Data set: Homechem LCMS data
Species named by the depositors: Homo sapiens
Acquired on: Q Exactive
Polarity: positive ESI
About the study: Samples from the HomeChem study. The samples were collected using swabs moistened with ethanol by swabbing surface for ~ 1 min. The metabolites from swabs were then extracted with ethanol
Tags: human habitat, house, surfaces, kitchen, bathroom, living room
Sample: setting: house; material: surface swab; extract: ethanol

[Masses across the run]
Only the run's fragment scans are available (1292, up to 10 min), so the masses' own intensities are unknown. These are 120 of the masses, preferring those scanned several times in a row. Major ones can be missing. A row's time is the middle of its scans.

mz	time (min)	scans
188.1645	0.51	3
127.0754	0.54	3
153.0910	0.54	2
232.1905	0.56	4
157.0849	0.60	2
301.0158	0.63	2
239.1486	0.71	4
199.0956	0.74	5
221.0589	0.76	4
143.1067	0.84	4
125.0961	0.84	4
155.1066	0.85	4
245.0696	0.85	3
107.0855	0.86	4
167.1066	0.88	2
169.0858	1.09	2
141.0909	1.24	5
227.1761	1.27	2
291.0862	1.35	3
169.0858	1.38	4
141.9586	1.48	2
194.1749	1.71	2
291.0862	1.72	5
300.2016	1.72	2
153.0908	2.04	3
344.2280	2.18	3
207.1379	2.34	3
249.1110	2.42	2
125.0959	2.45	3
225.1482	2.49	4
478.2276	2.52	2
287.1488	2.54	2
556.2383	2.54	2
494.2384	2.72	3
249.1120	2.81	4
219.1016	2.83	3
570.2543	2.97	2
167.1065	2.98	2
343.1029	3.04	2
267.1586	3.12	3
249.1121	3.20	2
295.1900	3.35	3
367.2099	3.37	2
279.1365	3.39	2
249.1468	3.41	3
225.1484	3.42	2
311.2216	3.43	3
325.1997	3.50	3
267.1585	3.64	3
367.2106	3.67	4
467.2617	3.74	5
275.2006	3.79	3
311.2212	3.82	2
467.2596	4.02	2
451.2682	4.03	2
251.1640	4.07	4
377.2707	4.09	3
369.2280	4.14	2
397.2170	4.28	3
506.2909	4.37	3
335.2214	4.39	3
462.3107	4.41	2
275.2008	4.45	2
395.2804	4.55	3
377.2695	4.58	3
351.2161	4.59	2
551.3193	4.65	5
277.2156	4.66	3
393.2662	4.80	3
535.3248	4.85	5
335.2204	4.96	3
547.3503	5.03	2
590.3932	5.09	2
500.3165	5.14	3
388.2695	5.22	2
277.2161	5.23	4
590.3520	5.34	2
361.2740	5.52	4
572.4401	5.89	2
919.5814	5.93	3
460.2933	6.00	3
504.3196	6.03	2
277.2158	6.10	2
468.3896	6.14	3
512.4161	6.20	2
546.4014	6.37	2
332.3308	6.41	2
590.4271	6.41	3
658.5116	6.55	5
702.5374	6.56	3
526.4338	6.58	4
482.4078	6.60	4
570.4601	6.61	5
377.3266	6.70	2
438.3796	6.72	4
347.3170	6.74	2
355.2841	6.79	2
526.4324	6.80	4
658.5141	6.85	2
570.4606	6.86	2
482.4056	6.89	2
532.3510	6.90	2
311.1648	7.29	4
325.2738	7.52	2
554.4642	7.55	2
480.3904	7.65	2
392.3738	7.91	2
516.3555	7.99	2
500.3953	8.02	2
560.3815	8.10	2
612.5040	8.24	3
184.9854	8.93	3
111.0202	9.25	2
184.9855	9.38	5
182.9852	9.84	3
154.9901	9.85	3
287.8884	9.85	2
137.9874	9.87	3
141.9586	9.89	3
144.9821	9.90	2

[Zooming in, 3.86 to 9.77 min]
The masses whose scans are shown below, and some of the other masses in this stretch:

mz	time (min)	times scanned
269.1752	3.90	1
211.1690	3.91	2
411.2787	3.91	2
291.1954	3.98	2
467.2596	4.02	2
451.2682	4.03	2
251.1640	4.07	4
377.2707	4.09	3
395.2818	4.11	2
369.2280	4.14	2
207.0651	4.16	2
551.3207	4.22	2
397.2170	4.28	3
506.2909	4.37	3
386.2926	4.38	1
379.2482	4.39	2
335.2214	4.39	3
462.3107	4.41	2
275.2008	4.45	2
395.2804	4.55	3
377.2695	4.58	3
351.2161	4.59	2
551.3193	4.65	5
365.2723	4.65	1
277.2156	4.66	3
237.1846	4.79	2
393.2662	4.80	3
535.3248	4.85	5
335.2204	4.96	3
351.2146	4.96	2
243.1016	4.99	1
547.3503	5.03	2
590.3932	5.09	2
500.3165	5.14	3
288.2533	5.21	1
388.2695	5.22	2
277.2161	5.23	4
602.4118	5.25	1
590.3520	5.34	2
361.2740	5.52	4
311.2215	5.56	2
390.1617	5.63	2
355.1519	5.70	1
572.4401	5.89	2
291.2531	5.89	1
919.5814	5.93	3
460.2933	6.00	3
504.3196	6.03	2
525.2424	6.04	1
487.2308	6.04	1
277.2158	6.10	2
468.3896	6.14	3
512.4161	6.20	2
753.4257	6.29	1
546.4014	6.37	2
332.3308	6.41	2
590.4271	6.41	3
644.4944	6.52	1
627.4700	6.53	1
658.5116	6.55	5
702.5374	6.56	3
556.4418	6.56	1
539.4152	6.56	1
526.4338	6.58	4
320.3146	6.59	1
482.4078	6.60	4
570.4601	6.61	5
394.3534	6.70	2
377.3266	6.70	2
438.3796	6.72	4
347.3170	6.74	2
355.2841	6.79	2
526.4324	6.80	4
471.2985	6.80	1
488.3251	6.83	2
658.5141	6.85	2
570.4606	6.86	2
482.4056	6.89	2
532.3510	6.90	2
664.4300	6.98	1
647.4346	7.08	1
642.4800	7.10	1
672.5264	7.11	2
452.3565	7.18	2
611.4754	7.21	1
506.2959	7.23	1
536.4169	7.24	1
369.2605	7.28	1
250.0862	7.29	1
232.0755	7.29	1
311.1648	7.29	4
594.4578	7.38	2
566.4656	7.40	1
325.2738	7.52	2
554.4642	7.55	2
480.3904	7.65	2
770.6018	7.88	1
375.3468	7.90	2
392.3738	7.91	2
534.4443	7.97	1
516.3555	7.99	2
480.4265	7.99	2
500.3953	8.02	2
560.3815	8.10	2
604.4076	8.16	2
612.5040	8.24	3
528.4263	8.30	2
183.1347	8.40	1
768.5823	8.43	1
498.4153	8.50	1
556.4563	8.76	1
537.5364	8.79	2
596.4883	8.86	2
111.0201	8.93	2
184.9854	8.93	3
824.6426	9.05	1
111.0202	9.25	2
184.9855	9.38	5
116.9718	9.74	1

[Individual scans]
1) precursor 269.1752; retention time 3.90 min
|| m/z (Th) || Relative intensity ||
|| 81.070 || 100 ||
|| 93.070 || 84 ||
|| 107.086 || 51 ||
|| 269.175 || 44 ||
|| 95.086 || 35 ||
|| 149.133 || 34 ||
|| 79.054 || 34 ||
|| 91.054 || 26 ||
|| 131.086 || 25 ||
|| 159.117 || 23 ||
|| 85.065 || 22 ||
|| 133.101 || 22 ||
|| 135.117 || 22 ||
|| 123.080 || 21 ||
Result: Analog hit: 1-methyl-4-(6-methylhept-5-en-2-yl)-2,3-dioxabicyclo[2.2.2]oct-5-ene | CC(C)=CCCC(C)C12C=CC(C)(CC1)OO2 | [M+H]+ | delta +31.9898 | +O2. So [M+H]+ of C15H24O4. The formula is firmer than the structure.
Peaks: 269.175: C15H25O4+ precursor | 159.117: C12H15+ | 149.133: C11H17+ | 135.117: C10H15+ | 133.101: C10H13+ | 131.086: C10H11+ | 123.080: C8H11O+ | 107.086: C8H11+ | 95.086: C7H11+ | 93.070: C7H9+ | 91.054: C7H7+ | 85.065: C5H9O+ | 81.070: C6H9+ | 79.054: C6H7+

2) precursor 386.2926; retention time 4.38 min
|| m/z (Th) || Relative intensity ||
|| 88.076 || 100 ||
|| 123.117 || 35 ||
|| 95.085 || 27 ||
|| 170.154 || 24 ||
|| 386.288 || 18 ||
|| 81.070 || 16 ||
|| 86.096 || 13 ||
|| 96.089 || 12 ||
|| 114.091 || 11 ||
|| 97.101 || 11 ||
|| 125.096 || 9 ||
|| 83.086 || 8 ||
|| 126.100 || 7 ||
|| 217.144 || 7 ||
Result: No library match. No formula scored well. Fragments with one fitting formula: 170.154 C10H20NO+, 125.096 C8H13O+, 123.117 C9H15+, 114.091 C6H12NO+, 97.101 C7H13+, 95.085 C7H11+, 88.076 C4H10NO+, 86.096 C5H12N+, 83.086 C6H11+, 81.070 C6H9+.

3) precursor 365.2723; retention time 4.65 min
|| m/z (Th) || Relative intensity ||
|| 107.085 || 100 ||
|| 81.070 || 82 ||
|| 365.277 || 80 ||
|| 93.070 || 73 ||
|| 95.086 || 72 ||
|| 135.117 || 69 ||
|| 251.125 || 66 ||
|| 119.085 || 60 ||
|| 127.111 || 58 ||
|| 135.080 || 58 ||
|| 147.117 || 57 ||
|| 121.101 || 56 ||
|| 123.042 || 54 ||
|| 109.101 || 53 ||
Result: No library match. Formula candidates: C19H41O4S+, score 0.20. Fragments with one fitting formula: 147.117 C11H15+, 135.117 C10H15+, 135.080 C9H11O+, 127.111 C8H15O+, 121.101 C9H13+, 119.085 C9H11+, 109.101 C8H13+, 107.085 C8H11+, 95.086 C7H11+, 93.070 C7H9+, 81.070 C6H9+.

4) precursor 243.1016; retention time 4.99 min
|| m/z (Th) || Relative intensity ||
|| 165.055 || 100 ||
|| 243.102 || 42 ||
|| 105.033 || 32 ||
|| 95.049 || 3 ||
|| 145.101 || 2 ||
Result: Composition C15H15O3+; not identified further. Likely class: Benzene and substituted derivatives.
Peaks: 243.102: C15H15O3+ precursor | 165.055: C9H9O3+ | 105.033: C7H5O+

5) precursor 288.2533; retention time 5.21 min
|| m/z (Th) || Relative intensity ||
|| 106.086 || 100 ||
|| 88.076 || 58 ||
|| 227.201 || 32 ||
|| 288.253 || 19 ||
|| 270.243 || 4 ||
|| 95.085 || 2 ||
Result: [M+H]+ of Lauryl diethanolamide (C16H33NO3); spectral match. CCCCCCCCCCCC(=O)N(CCO)CCO Branching and double-bond position are not determined by this spectrum. Class: Lipids and lipid-like molecules / Fatty Acyls.
Peaks: 288.253: C16H34NO3+ precursor | 270.243: C16H32NO2+ | 227.201: C14H27O2+ | 106.086: C4H12NO2+ | 95.085: C7H11+ | 88.076: C4H10NO+

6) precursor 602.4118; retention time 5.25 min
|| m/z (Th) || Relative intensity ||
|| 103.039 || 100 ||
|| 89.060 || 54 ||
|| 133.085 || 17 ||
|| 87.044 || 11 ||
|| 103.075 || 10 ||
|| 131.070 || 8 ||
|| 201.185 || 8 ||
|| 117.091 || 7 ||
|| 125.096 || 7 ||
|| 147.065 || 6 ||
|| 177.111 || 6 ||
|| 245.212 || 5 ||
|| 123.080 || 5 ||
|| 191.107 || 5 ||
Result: Likely formula C28H56O12 ([M+NH4]+, ion C28H60NO12+). Likely class: Carboxylic acids and derivatives.
Chance of each structure for C28H56O12 [M+NH4]+: CCCCCCCCOCCOCCOCCOCCOCCOCCOCCOCCOCCOCC(=O)O: 43% | CCCCOCCOCCOCCOCCOCCOCCOCCOCCOCCOCC(=O)OC(C)(C)C: 8% | other: 49%
Peaks: 245.212: C14H29O3+ | 201.185: C12H25O2+ | 191.107: C12H15O2+ | 177.111: C8H17O4+ | 147.065: C6H11O4+ | 133.085: C6H13O3+ | 131.070: C6H11O3+ | 125.096: C8H13O+ | 123.080: C8H11O+ | 117.091: C6H13O2+ | 103.075: C5H11O2+ | 103.039: C4H7O3+ | 89.060: C4H9O2+ | 87.044: C4H7O2+

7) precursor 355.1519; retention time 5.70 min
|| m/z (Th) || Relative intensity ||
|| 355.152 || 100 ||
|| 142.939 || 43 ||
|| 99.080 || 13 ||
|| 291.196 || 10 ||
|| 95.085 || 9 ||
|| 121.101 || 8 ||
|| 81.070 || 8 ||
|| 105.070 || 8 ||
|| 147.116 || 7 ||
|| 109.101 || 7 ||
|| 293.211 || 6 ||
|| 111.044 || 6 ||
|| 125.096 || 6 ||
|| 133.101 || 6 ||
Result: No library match. No formula scored well. Fragments with one fitting formula: 147.116 C11H15+, 133.101 C10H13+, 125.096 C8H13O+, 121.101 C9H13+, 111.044 C6H7O2+, 109.101 C8H13+, 105.070 C8H9+, 99.080 C6H11O+, 95.085 C7H11+, 81.070 C6H9+.

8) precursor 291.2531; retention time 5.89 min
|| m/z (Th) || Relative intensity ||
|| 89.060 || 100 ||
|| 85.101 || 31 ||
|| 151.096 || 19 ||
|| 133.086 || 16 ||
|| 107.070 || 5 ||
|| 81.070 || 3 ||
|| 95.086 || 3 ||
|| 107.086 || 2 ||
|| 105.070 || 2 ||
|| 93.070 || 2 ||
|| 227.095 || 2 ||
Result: Likely formula C16H34O4 ([M+H]+, ion C16H35O4+). Likely class: Organooxygen compounds.
Peaks: 151.096: C6H15O4+ | 107.070: C4H11O3+ | 85.101: C6H13+

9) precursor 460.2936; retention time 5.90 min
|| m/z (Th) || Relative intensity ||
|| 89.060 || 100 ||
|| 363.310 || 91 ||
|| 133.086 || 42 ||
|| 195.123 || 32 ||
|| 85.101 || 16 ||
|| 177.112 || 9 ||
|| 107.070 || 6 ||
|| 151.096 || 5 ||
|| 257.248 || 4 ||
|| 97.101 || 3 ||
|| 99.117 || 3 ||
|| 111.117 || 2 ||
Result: [M+NH4]+ of C20H42O8S; probably CCCCCCCCCCCCOCCOCCOCCOCCOS(=O)(=O)O or a near isomer. Likely class: Organic sulfuric acids and derivatives.
Peaks: 363.310: C20H43O5+ | 195.123: C8H19O5+ | 177.112: C8H17O4+ | 151.096: C6H15O4+ | 133.086: C6H13O3+ | 107.070: C4H11O3+ | 89.060: C4H9O2+ | 85.101: C6H13+

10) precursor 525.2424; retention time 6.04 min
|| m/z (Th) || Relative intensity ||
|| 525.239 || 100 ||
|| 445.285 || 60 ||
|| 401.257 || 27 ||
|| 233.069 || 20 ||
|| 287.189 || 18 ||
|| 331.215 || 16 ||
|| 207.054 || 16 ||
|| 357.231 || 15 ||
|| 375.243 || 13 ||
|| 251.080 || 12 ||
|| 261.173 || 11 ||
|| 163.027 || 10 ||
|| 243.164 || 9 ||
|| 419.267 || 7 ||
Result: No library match. No formula scored well. Mass differences fit SO3 to 445.285.

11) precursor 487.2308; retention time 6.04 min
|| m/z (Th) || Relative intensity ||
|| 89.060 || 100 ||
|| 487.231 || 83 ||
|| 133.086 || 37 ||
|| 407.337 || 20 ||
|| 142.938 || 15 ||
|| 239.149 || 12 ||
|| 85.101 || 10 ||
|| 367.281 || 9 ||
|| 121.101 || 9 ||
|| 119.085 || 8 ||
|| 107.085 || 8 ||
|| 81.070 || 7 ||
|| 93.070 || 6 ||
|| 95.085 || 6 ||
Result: Comes out with scan 9, and the two masses fit one molecule, C20H42O8S, as [M+NH4]+ there and [M+2Na-H]+ here. Without that clue: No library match. No formula scored well. Fragments with one fitting formula: 133.086 C6H13O3+, 121.101 C9H13+, 119.085 C9H11+, 107.085 C8H11+, 95.085 C7H11+, 93.070 C7H9+, 89.060 C4H9O2+, 85.101 C6H13+, 81.070 C6H9+. Commonly read as 133.086 (polyethylene glycol unit), 89.060 (polyethylene glycol unit), though other structures fit.

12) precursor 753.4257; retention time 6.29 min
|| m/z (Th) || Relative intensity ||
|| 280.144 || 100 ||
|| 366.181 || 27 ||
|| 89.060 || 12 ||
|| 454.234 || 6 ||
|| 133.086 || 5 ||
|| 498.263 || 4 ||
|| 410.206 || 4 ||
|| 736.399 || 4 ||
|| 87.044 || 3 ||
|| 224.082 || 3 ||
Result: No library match. No formula scored well. Fragments with one fitting formula: 133.086 C6H13O3+, 89.060 C4H9O2+.

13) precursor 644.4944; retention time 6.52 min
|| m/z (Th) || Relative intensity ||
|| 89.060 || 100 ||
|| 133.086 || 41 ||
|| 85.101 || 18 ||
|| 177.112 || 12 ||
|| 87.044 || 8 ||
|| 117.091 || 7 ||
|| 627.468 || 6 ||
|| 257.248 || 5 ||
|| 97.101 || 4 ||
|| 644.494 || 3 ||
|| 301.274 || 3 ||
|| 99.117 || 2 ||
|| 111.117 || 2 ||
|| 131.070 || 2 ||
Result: Tentatively CCCCCCCCCCCCOCCOCCOCCOCCOCCOCCOCCOCCOCCOCCO or a related isomer (C32H66O11, [M+NH4]+). Likely class: Organooxygen compounds.
Peaks: 644.494: C32H70NO11+ precursor | 627.468: C32H67O11+ | 257.248: C16H33O2+ | 177.112: C8H17O4+ | 133.086: C6H13O3+ | 117.091: C6H13O2+ | 89.060: C4H9O2+ | 87.044: C4H7O2+ | 85.101: C6H13+

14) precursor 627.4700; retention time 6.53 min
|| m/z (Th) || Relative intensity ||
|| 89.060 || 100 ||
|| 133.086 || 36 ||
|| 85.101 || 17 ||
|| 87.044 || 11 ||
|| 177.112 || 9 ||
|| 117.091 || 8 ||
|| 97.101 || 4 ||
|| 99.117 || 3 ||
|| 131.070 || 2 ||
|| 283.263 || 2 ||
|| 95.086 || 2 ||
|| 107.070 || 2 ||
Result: Appears at about the same time as scan 13, and together they fit one molecule, C32H66O11, as [M+NH4]+ there and [M+H]+ here. So this ion is probably C32H67O11+.
Peaks: 177.112: C8H17O4+ | 133.086: C6H13O3+ | 117.091: C6H13O2+ | 97.101: C7H13+ | 89.060: C4H9O2+ | 87.044: C4H7O2+ | 85.101: C6H13+

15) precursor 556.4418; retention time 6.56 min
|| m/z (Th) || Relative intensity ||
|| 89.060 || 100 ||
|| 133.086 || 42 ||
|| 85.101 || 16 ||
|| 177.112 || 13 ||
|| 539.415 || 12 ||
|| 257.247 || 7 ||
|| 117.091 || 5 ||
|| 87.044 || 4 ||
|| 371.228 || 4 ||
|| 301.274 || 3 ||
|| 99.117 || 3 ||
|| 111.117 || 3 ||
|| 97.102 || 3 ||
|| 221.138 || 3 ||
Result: Tentatively Octaethylene glycol monododecyl ether, CCCCCCCCCCCCOCCOCCOCCOCCOCCOCCOCCOCCO or a related isomer (C28H58O9, [M+NH4]+). Likely class: Organooxygen compounds.
Peaks: 539.415: C28H59O9+ | 257.247: C16H33O2+ | 177.112: C8H17O4+ | 133.086: C6H13O3+ | 117.091: C6H13O2+ | 89.060: C4H9O2+ | 87.044: C4H7O2+ | 85.101: C6H13+

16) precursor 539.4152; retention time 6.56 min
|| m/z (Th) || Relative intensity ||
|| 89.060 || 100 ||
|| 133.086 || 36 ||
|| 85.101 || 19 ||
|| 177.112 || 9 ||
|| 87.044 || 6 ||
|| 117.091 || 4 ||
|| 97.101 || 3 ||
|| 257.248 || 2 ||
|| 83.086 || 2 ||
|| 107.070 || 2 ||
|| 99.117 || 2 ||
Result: Elutes with scan 15, and the two masses fit one molecule, C28H58O9, as [M+NH4]+ there and [M+H]+ here. That would make the ion C28H59O9+.
Peaks: 177.112: C8H17O4+ | 133.086: C6H13O3+ | 117.091: C6H13O2+ | 89.060: C4H9O2+ | 87.044: C4H7O2+ | 85.101: C6H13+

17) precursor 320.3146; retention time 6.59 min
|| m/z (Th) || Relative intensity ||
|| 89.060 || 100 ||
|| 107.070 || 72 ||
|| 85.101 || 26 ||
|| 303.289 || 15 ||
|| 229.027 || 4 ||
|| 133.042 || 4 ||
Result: Likely formula C18H38O3 ([M+NH4]+, ion C18H42NO3+).
Chance of each structure for C18H38O3 [M+NH4]+: 2-(2-tetradecoxyethoxy)ethanol, CCCCCCCCCCCCCCOCCOCCO: 25% | CC(C)CCCCCCCCCCCOCCOCCO (in silico): 4% | other: 71%
Peaks: 303.289: C18H39O3+ | 107.070: C4H11O3+ | 85.101: C6H13+

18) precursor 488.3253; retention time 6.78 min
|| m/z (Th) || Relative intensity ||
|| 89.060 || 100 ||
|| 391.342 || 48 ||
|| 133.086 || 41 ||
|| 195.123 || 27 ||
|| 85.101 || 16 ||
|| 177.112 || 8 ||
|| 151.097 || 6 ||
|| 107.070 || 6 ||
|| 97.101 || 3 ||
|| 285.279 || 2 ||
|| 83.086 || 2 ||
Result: [M+NH4]+ of C22H46O8S; probably CCCCCCCCCCCCCCOCCOCCOCCOCCOS(=O)(=O)O or a near isomer. Likely class: Organic sulfuric acids and derivatives.
Peaks: 391.342: C22H47O5+ | 195.123: C8H19O5+ | 177.112: C8H17O4+ | 151.097: C6H15O4+ | 133.086: C6H13O3+ | 107.070: C4H11O3+ | 89.060: C4H9O2+ | 85.101: C6H13+

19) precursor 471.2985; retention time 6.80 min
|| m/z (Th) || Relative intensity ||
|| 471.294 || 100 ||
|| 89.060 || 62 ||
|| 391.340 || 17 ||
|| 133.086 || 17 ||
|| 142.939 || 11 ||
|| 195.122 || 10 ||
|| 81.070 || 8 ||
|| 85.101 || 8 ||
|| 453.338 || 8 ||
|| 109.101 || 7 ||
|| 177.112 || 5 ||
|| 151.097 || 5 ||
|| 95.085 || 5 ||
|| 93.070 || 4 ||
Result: Comes out with scan 18, and together they fit one molecule, C22H46O8S, as [M+NH4]+ there and [M+H]+ here. Going by this scan only: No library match. No formula scored well. Fragments with one fitting formula: 151.097 C6H15O4+, 133.086 C6H13O3+, 109.101 C8H13+, 95.085 C7H11+, 93.070 C7H9+, 89.060 C4H9O2+, 85.101 C6H13+, 81.070 C6H9+. Commonly read as 133.086 (polyethylene glycol unit), 89.060 (polyethylene glycol unit), though other structures fit.

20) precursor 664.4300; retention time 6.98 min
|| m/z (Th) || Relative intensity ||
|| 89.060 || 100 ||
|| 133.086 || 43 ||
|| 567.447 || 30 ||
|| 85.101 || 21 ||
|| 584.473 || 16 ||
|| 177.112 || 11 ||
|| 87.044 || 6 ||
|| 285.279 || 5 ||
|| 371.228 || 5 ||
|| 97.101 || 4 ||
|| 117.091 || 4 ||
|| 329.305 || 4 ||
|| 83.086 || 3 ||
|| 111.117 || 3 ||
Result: Tentatively CCCCCCCCCCCCCCOCCOCCOCCOCCOCCOCCOCCOCCOS(=O)(=O)O or a related isomer (C30H62O12S, [M+NH4]+). Likely class: Organic sulfuric acids and derivatives.
Peaks: 567.447: C30H63O9+ | 371.228: C16H35O9+ | 329.305: C20H41O3+ | 285.279: C18H37O2+ | 177.112: C8H17O4+ | 133.086: C6H13O3+ | 117.091: C6H13O2+ | 97.101: C7H13+ | 89.060: C4H9O2+ | 87.044: C4H7O2+ | 85.101: C6H13+

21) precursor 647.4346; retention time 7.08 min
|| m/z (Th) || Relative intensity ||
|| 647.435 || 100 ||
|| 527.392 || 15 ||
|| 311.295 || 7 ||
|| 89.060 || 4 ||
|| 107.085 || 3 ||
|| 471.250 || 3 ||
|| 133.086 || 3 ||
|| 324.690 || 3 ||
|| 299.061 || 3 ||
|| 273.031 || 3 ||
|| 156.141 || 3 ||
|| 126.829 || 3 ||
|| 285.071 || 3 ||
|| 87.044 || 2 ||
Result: Likely formula C32H64O11 ([M+Na]+, ion C32H64NaO11+). This ion alone may not settle the call.
Peaks: 647.435: C32H64NaO11+ precursor | 527.392: C28H56NaO7+ | 311.295: C20H39O2+ | 133.086: C6H13O3+ | 107.085: C8H11+ | 89.060: C4H9O2+ | 87.044: C4H7O2+

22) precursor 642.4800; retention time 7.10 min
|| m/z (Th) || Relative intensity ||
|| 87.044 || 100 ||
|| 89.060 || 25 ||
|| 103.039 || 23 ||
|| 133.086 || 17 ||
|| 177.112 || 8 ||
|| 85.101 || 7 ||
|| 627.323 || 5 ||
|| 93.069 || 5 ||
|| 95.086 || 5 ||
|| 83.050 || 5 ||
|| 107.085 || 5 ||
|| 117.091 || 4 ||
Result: Comes out with scan 21, and together they fit one molecule, C32H64O11, as [M+Na]+ there and [M+NH4]+ here. That would make the ion C32H68NO11+.
Chance of each structure for C32H64O11 [M+NH4]+: CCCCCCCCCCCCOCCOCCOCCOCCOCCOCCOCCOCCOCCOC(C)=O: 44% | CCCCCCCCCCCCOCCOCCOCCOCCOCCOCCOCCOCCOCCC(=O)OC: 4% | other: 52%
Peaks: 177.112: C8H17O4+ | 133.086: C6H13O3+ | 117.091: C6H13O2+ | 107.085: C8H11+ | 103.039: C4H7O3+ | 95.086: C7H11+ | 93.069: C7H9+ | 89.060: C4H9O2+ | 87.044: C4H7O2+ | 85.101: C6H13+ | 83.050: C5H7O+

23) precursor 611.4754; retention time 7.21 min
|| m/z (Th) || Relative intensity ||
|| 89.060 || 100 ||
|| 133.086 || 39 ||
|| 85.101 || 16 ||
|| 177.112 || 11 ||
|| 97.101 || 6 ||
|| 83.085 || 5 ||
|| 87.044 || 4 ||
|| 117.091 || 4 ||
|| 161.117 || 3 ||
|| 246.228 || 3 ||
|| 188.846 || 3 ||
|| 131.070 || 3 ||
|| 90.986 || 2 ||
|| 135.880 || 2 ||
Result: Composition C32H67O10+; not identified further. Likely class: Organooxygen compounds.
Peaks: 177.112: C8H17O4+ | 133.086: C6H13O3+ | 117.091: C6H13O2+ | 97.101: C7H13+ | 89.060: C4H9O2+ | 87.044: C4H7O2+ | 85.101: C6H13+ | 83.085: C6H11+

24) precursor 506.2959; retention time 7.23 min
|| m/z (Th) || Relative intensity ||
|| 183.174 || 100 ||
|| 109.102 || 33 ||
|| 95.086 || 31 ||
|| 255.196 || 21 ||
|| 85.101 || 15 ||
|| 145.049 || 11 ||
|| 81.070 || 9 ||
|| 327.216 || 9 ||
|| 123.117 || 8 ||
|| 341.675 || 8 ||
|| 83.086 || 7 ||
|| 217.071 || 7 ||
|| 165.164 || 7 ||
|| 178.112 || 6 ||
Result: Likely formula C24H40O10 ([M+NH4]+, ion C24H44NO10+). Likely class: Carboxylic acids and derivatives.
Chance of each structure for C24H40O10 [M+NH4]+: CCCCCCCCCCCC(=O)OC(C)C(=O)OC(C)C(=O)OC(C)C(=O)OC(C)C(=O)O (in silico): 16% | other: 84%
Peaks: 327.216: C18H31O5+ | 255.196: C15H27O3+ | 217.071: C9H13O6+ | 183.174: C12H23O+ | 165.164: C12H21+ | 145.049: C6H9O4+ | 123.117: C9H15+ | 109.102: C8H13+ | 95.086: C7H11+ | 85.101: C6H13+ | 83.086: C6H11+ | 81.070: C6H9+

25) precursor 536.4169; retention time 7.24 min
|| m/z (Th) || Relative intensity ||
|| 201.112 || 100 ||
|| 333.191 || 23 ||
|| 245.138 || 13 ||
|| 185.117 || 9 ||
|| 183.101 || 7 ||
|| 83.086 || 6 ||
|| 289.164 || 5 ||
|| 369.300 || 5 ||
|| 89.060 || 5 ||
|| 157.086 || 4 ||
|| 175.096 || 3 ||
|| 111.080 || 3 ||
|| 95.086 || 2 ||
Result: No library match. Formula candidates: C28H58NO8+, score 0.22. Fragments with one fitting formula: 83.086 C6H11+.

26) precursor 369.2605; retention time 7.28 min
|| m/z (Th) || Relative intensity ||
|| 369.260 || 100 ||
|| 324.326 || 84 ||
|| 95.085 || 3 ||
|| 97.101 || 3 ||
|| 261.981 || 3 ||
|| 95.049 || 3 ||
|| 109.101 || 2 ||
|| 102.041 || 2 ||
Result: Tentative composition C19H38NaO5+. This ion alone may not settle the call.

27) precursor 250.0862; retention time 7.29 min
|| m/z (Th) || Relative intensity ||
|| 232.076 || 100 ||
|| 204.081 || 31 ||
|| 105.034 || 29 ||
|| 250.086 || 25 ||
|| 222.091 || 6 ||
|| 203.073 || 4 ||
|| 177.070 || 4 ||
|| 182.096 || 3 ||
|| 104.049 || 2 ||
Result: [M+H]+ of C16H11NO2; best candidate, uncertain: 2-Cyano-3,3-diphenylacrylic acid, N#CC(C(=O)O)=C(c1ccccc1)c1ccccc1.
Chance of each structure for C16H11NO2 [M+H]+: 2-Cyano-3,3-diphenylacrylic acid, N#CC(C(=O)O)=C(c1ccccc1)c1ccccc1: 68% | other: 32%
Peaks: 250.086: C16H12NO2+ precursor | 232.076: C16H10NO+ | 222.091: C15H12NO+ | 204.081: C15H10N+ | 105.034: C7H5O+

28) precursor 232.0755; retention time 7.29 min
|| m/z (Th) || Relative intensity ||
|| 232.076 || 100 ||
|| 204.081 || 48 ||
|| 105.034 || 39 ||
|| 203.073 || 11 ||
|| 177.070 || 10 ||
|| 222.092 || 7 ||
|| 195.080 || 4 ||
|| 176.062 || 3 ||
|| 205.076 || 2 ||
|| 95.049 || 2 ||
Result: Appears at about the same time as scan 27, and the two masses fit one molecule, C16H11NO2, as [M+H]+ there and [M+H-H2O]+ here. So this ion is probably C16H10NO+.
Peaks: 232.076: C16H10NO+ precursor | 204.081: C15H10N+ | 203.073: C15H9N+• | 177.070: C14H9+ | 105.034: C7H5O+

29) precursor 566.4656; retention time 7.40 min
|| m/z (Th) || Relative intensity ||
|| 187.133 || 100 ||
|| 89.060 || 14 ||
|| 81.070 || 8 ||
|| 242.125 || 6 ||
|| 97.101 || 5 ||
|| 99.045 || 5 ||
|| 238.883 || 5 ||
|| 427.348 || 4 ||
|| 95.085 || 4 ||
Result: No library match. No formula scored well. Fragments with one fitting formula: 99.045 C5H7O2+, 97.101 C7H13+, 89.060 C4H9O2+, 81.070 C6H9+.

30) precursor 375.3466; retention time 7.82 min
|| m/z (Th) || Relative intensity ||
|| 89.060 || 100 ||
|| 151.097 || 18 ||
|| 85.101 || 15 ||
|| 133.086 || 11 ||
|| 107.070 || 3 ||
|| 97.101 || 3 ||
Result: Composition C22H47O4+; not identified further. Likely class: Organooxygen compounds.
Peaks: 151.097: C6H15O4+ | 85.101: C6H13+

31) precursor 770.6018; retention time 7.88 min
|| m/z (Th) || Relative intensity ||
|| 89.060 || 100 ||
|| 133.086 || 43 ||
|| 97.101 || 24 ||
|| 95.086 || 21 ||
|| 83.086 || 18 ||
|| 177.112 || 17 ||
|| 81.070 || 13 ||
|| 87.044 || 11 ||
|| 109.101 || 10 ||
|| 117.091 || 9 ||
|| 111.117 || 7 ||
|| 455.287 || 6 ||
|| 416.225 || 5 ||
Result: Likely formula C40H80O12 ([M+NH4]+, ion C40H84NO12+). Likely class: Organooxygen compounds.
Chance of each structure for C40H80O12 [M+NH4]+: CCCCCCCCC=CCCCCCCCCOCCOCCOCCOCCOCCOCCOCCOCCOCCOCCOCCO (in silico): 20% | other: 80%
Peaks: 177.112: C8H17O4+ | 133.086: C6H13O3+ | 117.091: C6H13O2+ | 111.117: C8H15+ | 109.101: C8H13+ | 97.101: C7H13+ | 95.086: C7H11+ | 89.060: C4H9O2+ | 87.044: C4H7O2+ | 83.086: C6H11+ | 81.070: C6H9+

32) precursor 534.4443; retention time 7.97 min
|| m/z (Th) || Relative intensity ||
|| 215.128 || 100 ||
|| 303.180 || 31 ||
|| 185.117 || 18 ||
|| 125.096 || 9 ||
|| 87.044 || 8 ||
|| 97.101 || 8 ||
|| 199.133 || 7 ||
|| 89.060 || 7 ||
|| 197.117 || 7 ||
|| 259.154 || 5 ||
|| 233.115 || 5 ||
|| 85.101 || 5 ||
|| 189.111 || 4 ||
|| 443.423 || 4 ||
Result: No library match. No formula scored well. Fragments with one fitting formula: 125.096 C8H13O+, 97.101 C7H13+, 89.060 C4H9O2+, 87.044 C4H7O2+.

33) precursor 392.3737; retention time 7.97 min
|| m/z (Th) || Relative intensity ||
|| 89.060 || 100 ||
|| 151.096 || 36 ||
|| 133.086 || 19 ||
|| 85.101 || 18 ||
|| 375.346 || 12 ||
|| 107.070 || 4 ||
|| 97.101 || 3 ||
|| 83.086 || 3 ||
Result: [M+NH4]+ of C22H46O4; probably 2-[2-(2-hexadecoxyethoxy)ethoxy]ethanol, CCCCCCCCCCCCCCCCOCCOCCOCCO or a near isomer. Likely class: Organooxygen compounds.
Peaks: 375.346: C22H47O4+ | 151.096: C6H15O4+ | 107.070: C4H11O3+ | 85.101: C6H13+

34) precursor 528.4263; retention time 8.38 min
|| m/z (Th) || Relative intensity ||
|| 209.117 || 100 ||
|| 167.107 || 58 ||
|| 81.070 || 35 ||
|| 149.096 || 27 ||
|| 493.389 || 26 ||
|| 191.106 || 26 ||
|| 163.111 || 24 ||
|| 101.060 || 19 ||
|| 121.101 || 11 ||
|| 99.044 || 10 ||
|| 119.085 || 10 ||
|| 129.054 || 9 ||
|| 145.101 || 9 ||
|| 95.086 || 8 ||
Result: Likely formula C30H54O6 ([M+NH4]+, ion C30H58NO6+).
Peaks: 493.389: C30H53O5+ | 209.117: C12H17O3+ | 191.106: C12H15O2+ | 167.107: C10H15O2+ | 163.111: C11H15O+ | 149.096: C10H13O+ | 145.101: C11H13+ | 129.054: C6H9O3+ | 121.101: C9H13+ | 119.085: C9H11+ | 101.060: C5H9O2+ | 99.044: C5H7O2+ | 95.086: C7H11+ | 81.070: C6H9+

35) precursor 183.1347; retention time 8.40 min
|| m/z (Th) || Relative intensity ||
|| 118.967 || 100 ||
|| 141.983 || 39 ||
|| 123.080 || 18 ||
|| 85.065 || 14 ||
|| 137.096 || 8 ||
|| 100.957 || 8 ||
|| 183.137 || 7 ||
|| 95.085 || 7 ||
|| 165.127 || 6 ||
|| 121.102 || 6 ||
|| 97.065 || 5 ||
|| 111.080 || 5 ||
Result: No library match. No formula scored well. Fragments with one fitting formula: 137.096 C9H13O+, 123.080 C8H11O+.

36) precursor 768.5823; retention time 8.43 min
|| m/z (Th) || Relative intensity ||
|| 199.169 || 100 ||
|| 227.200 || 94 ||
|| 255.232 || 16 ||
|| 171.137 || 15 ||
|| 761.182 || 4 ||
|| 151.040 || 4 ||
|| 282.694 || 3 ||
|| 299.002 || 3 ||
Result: [M+NH4]+ of C40H78O12; probably CCCCCCCCCCCC(=O)OCCOCCOCCOCCOCCOCCOCCOCCOCCOC(=O)CCCCCCCCC or a near isomer. Likely class: Glycerolipids.
Peaks: 255.232: C16H31O2+ | 227.200: C14H27O2+ | 199.169: C12H23O2+ | 171.137: C10H19O2+

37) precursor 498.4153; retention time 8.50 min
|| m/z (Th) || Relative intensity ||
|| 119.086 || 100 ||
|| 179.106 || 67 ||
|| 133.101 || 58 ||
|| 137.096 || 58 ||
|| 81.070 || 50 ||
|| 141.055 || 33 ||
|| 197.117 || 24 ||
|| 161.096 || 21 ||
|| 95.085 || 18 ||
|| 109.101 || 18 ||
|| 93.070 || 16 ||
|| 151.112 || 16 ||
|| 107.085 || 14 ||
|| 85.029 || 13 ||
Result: Tentative composition C29H56NO5+.
Peaks: 197.117: C11H17O3+ | 179.106: C11H15O2+ | 161.096: C11H13O+ | 151.112: C10H15O+ | 141.055: C7H9O3+ | 137.096: C9H13O+ | 133.101: C10H13+ | 119.086: C9H11+ | 109.101: C8H13+ | 107.085: C8H11+ | 95.085: C7H11+ | 93.070: C7H9+ | 85.029: C4H5O2+ | 81.070: C6H9+

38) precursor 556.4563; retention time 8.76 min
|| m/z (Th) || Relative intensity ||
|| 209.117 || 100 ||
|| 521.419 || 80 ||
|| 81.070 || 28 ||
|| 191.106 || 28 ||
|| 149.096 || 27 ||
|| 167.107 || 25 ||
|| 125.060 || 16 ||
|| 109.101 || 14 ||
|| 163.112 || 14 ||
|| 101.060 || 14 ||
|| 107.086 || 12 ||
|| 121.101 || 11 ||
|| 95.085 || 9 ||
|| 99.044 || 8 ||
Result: Likely formula C32H58O6 ([M+NH4]+, ion C32H62NO6+).
Peaks: 521.419: C32H57O5+ | 209.117: C12H17O3+ | 191.106: C12H15O2+ | 167.107: C10H15O2+ | 163.112: C11H15O+ | 149.096: C10H13O+ | 125.060: C7H9O2+ | 121.101: C9H13+ | 109.101: C8H13+ | 107.086: C8H11+ | 101.060: C5H9O2+ | 99.044: C5H7O2+ | 95.085: C7H11+ | 81.070: C6H9+

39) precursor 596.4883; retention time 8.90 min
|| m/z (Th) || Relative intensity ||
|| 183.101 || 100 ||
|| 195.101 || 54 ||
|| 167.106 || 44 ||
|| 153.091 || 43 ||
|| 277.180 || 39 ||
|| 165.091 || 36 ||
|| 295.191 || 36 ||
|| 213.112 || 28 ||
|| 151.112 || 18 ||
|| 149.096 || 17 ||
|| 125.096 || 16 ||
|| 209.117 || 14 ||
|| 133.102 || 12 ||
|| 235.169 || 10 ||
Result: Likely formula C35H62O6 ([M+NH4]+, ion C35H66NO6+).
Peaks: 295.191: C17H27O4+ | 277.180: C17H25O3+ | 235.169: C15H23O2+ | 213.112: C11H17O4+ | 209.117: C12H17O3+ | 195.101: C11H15O3+ | 183.101: C10H15O3+ | 167.106: C10H15O2+ | 165.091: C10H13O2+ | 153.091: C9H13O2+ | 151.112: C10H15O+ | 149.096: C10H13O+ | 133.102: C10H13+ | 125.096: C8H13O+

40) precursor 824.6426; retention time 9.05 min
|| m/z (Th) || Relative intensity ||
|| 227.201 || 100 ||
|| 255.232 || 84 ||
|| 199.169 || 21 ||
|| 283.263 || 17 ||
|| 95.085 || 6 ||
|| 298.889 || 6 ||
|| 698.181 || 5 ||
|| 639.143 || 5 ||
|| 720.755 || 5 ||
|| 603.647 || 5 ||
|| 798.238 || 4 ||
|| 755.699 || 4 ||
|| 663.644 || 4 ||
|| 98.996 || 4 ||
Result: Likely formula C44H86O12 ([M+NH4]+, ion C44H90NO12+). Likely class: Glycerolipids.
Chance of each structure for C44H86O12 [M+NH4]+: CCCCCCCCCCCCCC(=O)OCCOCCOCCOCCOCCOCCOCCOCCOCCOC(=O)CCCCCCCCCCC (in silico): 21% | other: 79%
Peaks: 283.263: C18H35O2+ | 255.232: C16H31O2+ | 227.201: C14H27O2+ | 199.169: C12H23O2+ | 95.085: C7H11+

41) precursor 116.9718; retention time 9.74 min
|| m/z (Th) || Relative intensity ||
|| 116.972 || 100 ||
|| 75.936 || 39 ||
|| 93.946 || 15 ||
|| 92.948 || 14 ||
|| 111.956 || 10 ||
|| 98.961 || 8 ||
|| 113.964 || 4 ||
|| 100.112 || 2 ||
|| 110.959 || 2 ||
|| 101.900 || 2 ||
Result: Likely inorganic or metal-containing ion.

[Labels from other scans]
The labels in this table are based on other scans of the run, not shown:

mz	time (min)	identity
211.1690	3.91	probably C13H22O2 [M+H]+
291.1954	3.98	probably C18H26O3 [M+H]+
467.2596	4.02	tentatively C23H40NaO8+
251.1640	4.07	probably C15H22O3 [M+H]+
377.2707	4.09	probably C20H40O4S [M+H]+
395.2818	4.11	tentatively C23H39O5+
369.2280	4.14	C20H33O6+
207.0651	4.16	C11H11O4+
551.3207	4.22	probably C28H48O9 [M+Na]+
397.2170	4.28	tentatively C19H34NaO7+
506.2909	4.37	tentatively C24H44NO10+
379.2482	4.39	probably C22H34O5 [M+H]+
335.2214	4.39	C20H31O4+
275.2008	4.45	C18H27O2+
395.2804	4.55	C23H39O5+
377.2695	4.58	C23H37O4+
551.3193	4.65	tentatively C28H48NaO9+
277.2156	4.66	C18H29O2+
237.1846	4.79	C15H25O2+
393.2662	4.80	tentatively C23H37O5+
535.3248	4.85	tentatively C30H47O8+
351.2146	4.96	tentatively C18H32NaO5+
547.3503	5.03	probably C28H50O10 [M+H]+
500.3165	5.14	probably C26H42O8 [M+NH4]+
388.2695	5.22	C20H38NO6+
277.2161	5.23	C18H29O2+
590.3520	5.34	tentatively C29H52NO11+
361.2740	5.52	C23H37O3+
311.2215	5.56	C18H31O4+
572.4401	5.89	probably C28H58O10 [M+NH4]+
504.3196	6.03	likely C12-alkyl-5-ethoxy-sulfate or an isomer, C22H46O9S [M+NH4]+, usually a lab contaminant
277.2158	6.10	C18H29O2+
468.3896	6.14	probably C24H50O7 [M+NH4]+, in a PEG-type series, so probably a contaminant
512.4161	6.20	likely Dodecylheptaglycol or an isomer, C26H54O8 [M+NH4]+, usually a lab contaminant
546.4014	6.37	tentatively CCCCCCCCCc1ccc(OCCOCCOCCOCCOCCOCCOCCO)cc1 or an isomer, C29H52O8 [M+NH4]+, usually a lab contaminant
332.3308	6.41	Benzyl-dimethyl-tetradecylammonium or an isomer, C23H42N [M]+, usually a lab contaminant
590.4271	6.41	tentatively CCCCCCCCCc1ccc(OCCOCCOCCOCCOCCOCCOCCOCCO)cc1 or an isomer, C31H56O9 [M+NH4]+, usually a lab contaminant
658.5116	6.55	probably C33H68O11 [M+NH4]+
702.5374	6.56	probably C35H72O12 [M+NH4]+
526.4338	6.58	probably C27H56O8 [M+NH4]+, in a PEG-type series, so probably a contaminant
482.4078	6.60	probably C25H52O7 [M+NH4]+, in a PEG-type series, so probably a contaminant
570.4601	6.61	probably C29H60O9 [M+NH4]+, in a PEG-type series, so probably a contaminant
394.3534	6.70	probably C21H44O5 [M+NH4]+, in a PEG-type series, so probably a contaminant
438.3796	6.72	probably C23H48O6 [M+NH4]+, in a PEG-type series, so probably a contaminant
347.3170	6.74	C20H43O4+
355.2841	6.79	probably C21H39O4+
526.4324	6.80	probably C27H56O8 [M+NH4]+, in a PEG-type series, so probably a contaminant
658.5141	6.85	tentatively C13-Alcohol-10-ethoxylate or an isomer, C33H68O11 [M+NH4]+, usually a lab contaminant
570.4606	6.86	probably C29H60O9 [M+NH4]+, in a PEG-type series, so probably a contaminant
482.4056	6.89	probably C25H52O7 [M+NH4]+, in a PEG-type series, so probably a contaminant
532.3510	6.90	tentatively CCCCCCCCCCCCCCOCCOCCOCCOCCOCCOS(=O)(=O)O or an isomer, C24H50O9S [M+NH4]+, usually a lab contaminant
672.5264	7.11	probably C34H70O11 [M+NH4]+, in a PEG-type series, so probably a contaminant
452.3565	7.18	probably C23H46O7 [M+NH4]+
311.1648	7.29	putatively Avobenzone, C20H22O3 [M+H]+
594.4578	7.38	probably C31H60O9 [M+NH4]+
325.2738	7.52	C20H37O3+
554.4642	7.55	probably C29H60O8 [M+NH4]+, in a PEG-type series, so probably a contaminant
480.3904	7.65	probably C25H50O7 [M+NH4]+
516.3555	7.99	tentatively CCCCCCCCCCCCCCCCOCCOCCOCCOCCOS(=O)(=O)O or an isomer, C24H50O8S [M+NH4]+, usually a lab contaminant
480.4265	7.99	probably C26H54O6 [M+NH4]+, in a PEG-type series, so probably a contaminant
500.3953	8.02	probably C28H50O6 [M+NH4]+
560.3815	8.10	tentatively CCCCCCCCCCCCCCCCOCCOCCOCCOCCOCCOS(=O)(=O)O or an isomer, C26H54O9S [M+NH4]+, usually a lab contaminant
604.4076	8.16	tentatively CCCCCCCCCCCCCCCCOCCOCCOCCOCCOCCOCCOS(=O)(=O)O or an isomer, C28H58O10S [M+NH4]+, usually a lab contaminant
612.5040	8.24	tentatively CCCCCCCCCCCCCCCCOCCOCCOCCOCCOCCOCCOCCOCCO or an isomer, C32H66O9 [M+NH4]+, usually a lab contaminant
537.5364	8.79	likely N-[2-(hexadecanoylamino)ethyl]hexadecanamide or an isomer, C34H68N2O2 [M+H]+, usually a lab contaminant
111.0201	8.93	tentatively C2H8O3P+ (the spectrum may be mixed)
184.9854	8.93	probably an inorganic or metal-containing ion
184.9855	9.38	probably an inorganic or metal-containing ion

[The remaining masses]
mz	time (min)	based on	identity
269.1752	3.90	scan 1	probably C15H24O4 [M+H]+
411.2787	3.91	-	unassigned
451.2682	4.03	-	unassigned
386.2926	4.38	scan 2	unassigned
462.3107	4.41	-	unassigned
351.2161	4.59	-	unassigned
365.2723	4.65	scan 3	unassigned
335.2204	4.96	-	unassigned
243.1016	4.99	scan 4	C15H15O3+
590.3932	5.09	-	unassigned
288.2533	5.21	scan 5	putatively Lauryl diethanolamide or an isomer, C16H33NO3 [M+H]+, usually a lab contaminant
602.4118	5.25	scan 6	probably C28H56O12 [M+NH4]+
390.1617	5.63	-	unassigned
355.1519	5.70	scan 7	unassigned
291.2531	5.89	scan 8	probably C16H34O4 [M+H]+
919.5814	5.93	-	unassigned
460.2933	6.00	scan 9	likely CCCCCCCCCCCCOCCOCCOCCOCCOS(=O)(=O)O or an isomer, C20H42O8S [M+NH4]+, usually a lab contaminant
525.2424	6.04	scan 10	unassigned
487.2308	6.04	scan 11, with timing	probably [M+2Na-H]+ of the molecule that gives 460.2933 (likely CCCCCCCCCCCCOCCOCCOCCOCCOS(=O)(=O)O or an isomer), usually a lab contaminant
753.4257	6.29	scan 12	unassigned
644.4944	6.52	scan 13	tentatively CCCCCCCCCCCCOCCOCCOCCOCCOCCOCCOCCOCCOCCOCCO or an isomer, C32H66O11 [M+NH4]+, usually a lab contaminant
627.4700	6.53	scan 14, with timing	probably [M+H]+ of the molecule that gives 644.4944 (tentatively CCCCCCCCCCCCOCCOCCOCCOCCOCCOCCOCCOCCOCCOCCO or an isomer), usually a lab contaminant
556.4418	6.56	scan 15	tentatively Octaethylene glycol monododecyl ether or an isomer, C28H58O9 [M+NH4]+, usually a lab contaminant
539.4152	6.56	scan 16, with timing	probably [M+H]+ of the molecule that gives 556.4418 (tentatively Octaethylene glycol monododecyl ether or an isomer), usually a lab contaminant
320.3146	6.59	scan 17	probably C18H38O3 [M+NH4]+
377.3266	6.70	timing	probably [M+H]+ of the molecule that gives 394.3534 (C21H44O5), in a PEG-type series, so probably a contaminant
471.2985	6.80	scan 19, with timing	probably [M+H]+ of the molecule that gives 488.3251 (likely CCCCCCCCCCCCCCOCCOCCOCCOCCOS(=O)(=O)O or an isomer), usually a lab contaminant
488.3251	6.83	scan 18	likely CCCCCCCCCCCCCCOCCOCCOCCOCCOS(=O)(=O)O or an isomer, C22H46O8S [M+NH4]+, usually a lab contaminant
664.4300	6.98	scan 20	tentatively CCCCCCCCCCCCCCOCCOCCOCCOCCOCCOCCOCCOCCOS(=O)(=O)O or an isomer, C30H62O12S [M+NH4]+, usually a lab contaminant
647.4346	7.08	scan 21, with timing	probably [M+Na]+ of the molecule that gives 642.4800 (C32H64O11)
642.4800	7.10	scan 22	probably C32H64O11 [M+NH4]+
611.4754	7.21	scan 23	C32H67O10+
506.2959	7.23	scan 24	probably C24H40O10 [M+NH4]+
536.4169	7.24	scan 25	unassigned
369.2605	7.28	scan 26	tentatively C19H38NaO5+
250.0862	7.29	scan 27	tentatively 2-Cyano-3,3-diphenylacrylic acid, C16H11NO2 [M+H]+
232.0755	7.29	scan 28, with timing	probably [M+H-H2O]+ of the molecule that gives 250.0862 (tentatively 2-Cyano-3,3-diphenylacrylic acid)
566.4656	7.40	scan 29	unassigned
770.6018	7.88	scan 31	probably C40H80O12 [M+NH4]+
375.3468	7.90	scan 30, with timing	probably [M+H]+ of the molecule that gives 392.3738 (likely 2-[2-(2-hexadecoxyethoxy)ethoxy]ethanol or an isomer), usually a lab contaminant
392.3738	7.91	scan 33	likely 2-[2-(2-hexadecoxyethoxy)ethoxy]ethanol or an isomer, C22H46O4 [M+NH4]+, usually a lab contaminant
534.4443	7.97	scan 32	unassigned
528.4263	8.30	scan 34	probably C30H54O6 [M+NH4]+
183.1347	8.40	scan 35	unassigned
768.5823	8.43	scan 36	likely CCCCCCCCCCCC(=O)OCCOCCOCCOCCOCCOCCOCCOCCOCCOC(=O)CCCCCCCCC or an isomer, C40H78O12 [M+NH4]+, usually a lab contaminant
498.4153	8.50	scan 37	tentatively C29H56NO5+
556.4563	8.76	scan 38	probably C32H58O6 [M+NH4]+
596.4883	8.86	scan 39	probably C35H62O6 [M+NH4]+
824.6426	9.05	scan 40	probably C44H86O12 [M+NH4]+
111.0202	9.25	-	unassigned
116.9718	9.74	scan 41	probably an inorganic or metal-containing ion

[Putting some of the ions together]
- At 6.00 min, 2 masses probably come from one molecule, likely CCCCCCCCCCCCOCCOCCOCCOCCOS(=O)(=O)O or an isomer (C20H42O8S), usually a lab contaminant: 460.2933 [M+NH4]+ and 487.2308 [M+2Na-H]+.
- At 6.52 min, 2 masses probably come from one molecule, tentatively CCCCCCCCCCCCOCCOCCOCCOCCOCCOCCOCCOCCOCCOCCO or an isomer (C32H66O11), usually a lab contaminant: 644.4944 [M+NH4]+ and 627.4700 [M+H]+.
- At 6.56 min, 2 masses probably come from one molecule, tentatively Octaethylene glycol monododecyl ether or an isomer (C28H58O9), usually a lab contaminant: 556.4418 [M+NH4]+ and 539.4152 [M+H]+.
- At 6.70 min, 2 masses probably come from one molecule, C21H44O5, in a PEG-type series, so probably a contaminant: 394.3534 [M+NH4]+ and 377.3266 [M+H]+.
- At 6.83 min, 2 masses probably come from one molecule, likely CCCCCCCCCCCCCCOCCOCCOCCOCCOS(=O)(=O)O or an isomer (C22H46O8S), usually a lab contaminant: 488.3251 [M+NH4]+ and 471.2985 [M+H]+.
- At 7.10 min, 2 masses probably come from one molecule, C32H64O11: 642.4800 [M+NH4]+ and 647.4346 [M+Na]+.
- At 7.29 min, 2 masses probably come from one molecule, tentatively 2-Cyano-3,3-diphenylacrylic acid (C16H11NO2): 250.0862 [M+H]+ and 232.0755 [M+H-H2O]+.
- At 7.91 min, 2 masses probably come from one molecule, likely 2-[2-(2-hexadecoxyethoxy)ethoxy]ethanol or an isomer (C22H46O4), usually a lab contaminant: 392.3738 [M+NH4]+ and 375.3468 [M+H]+.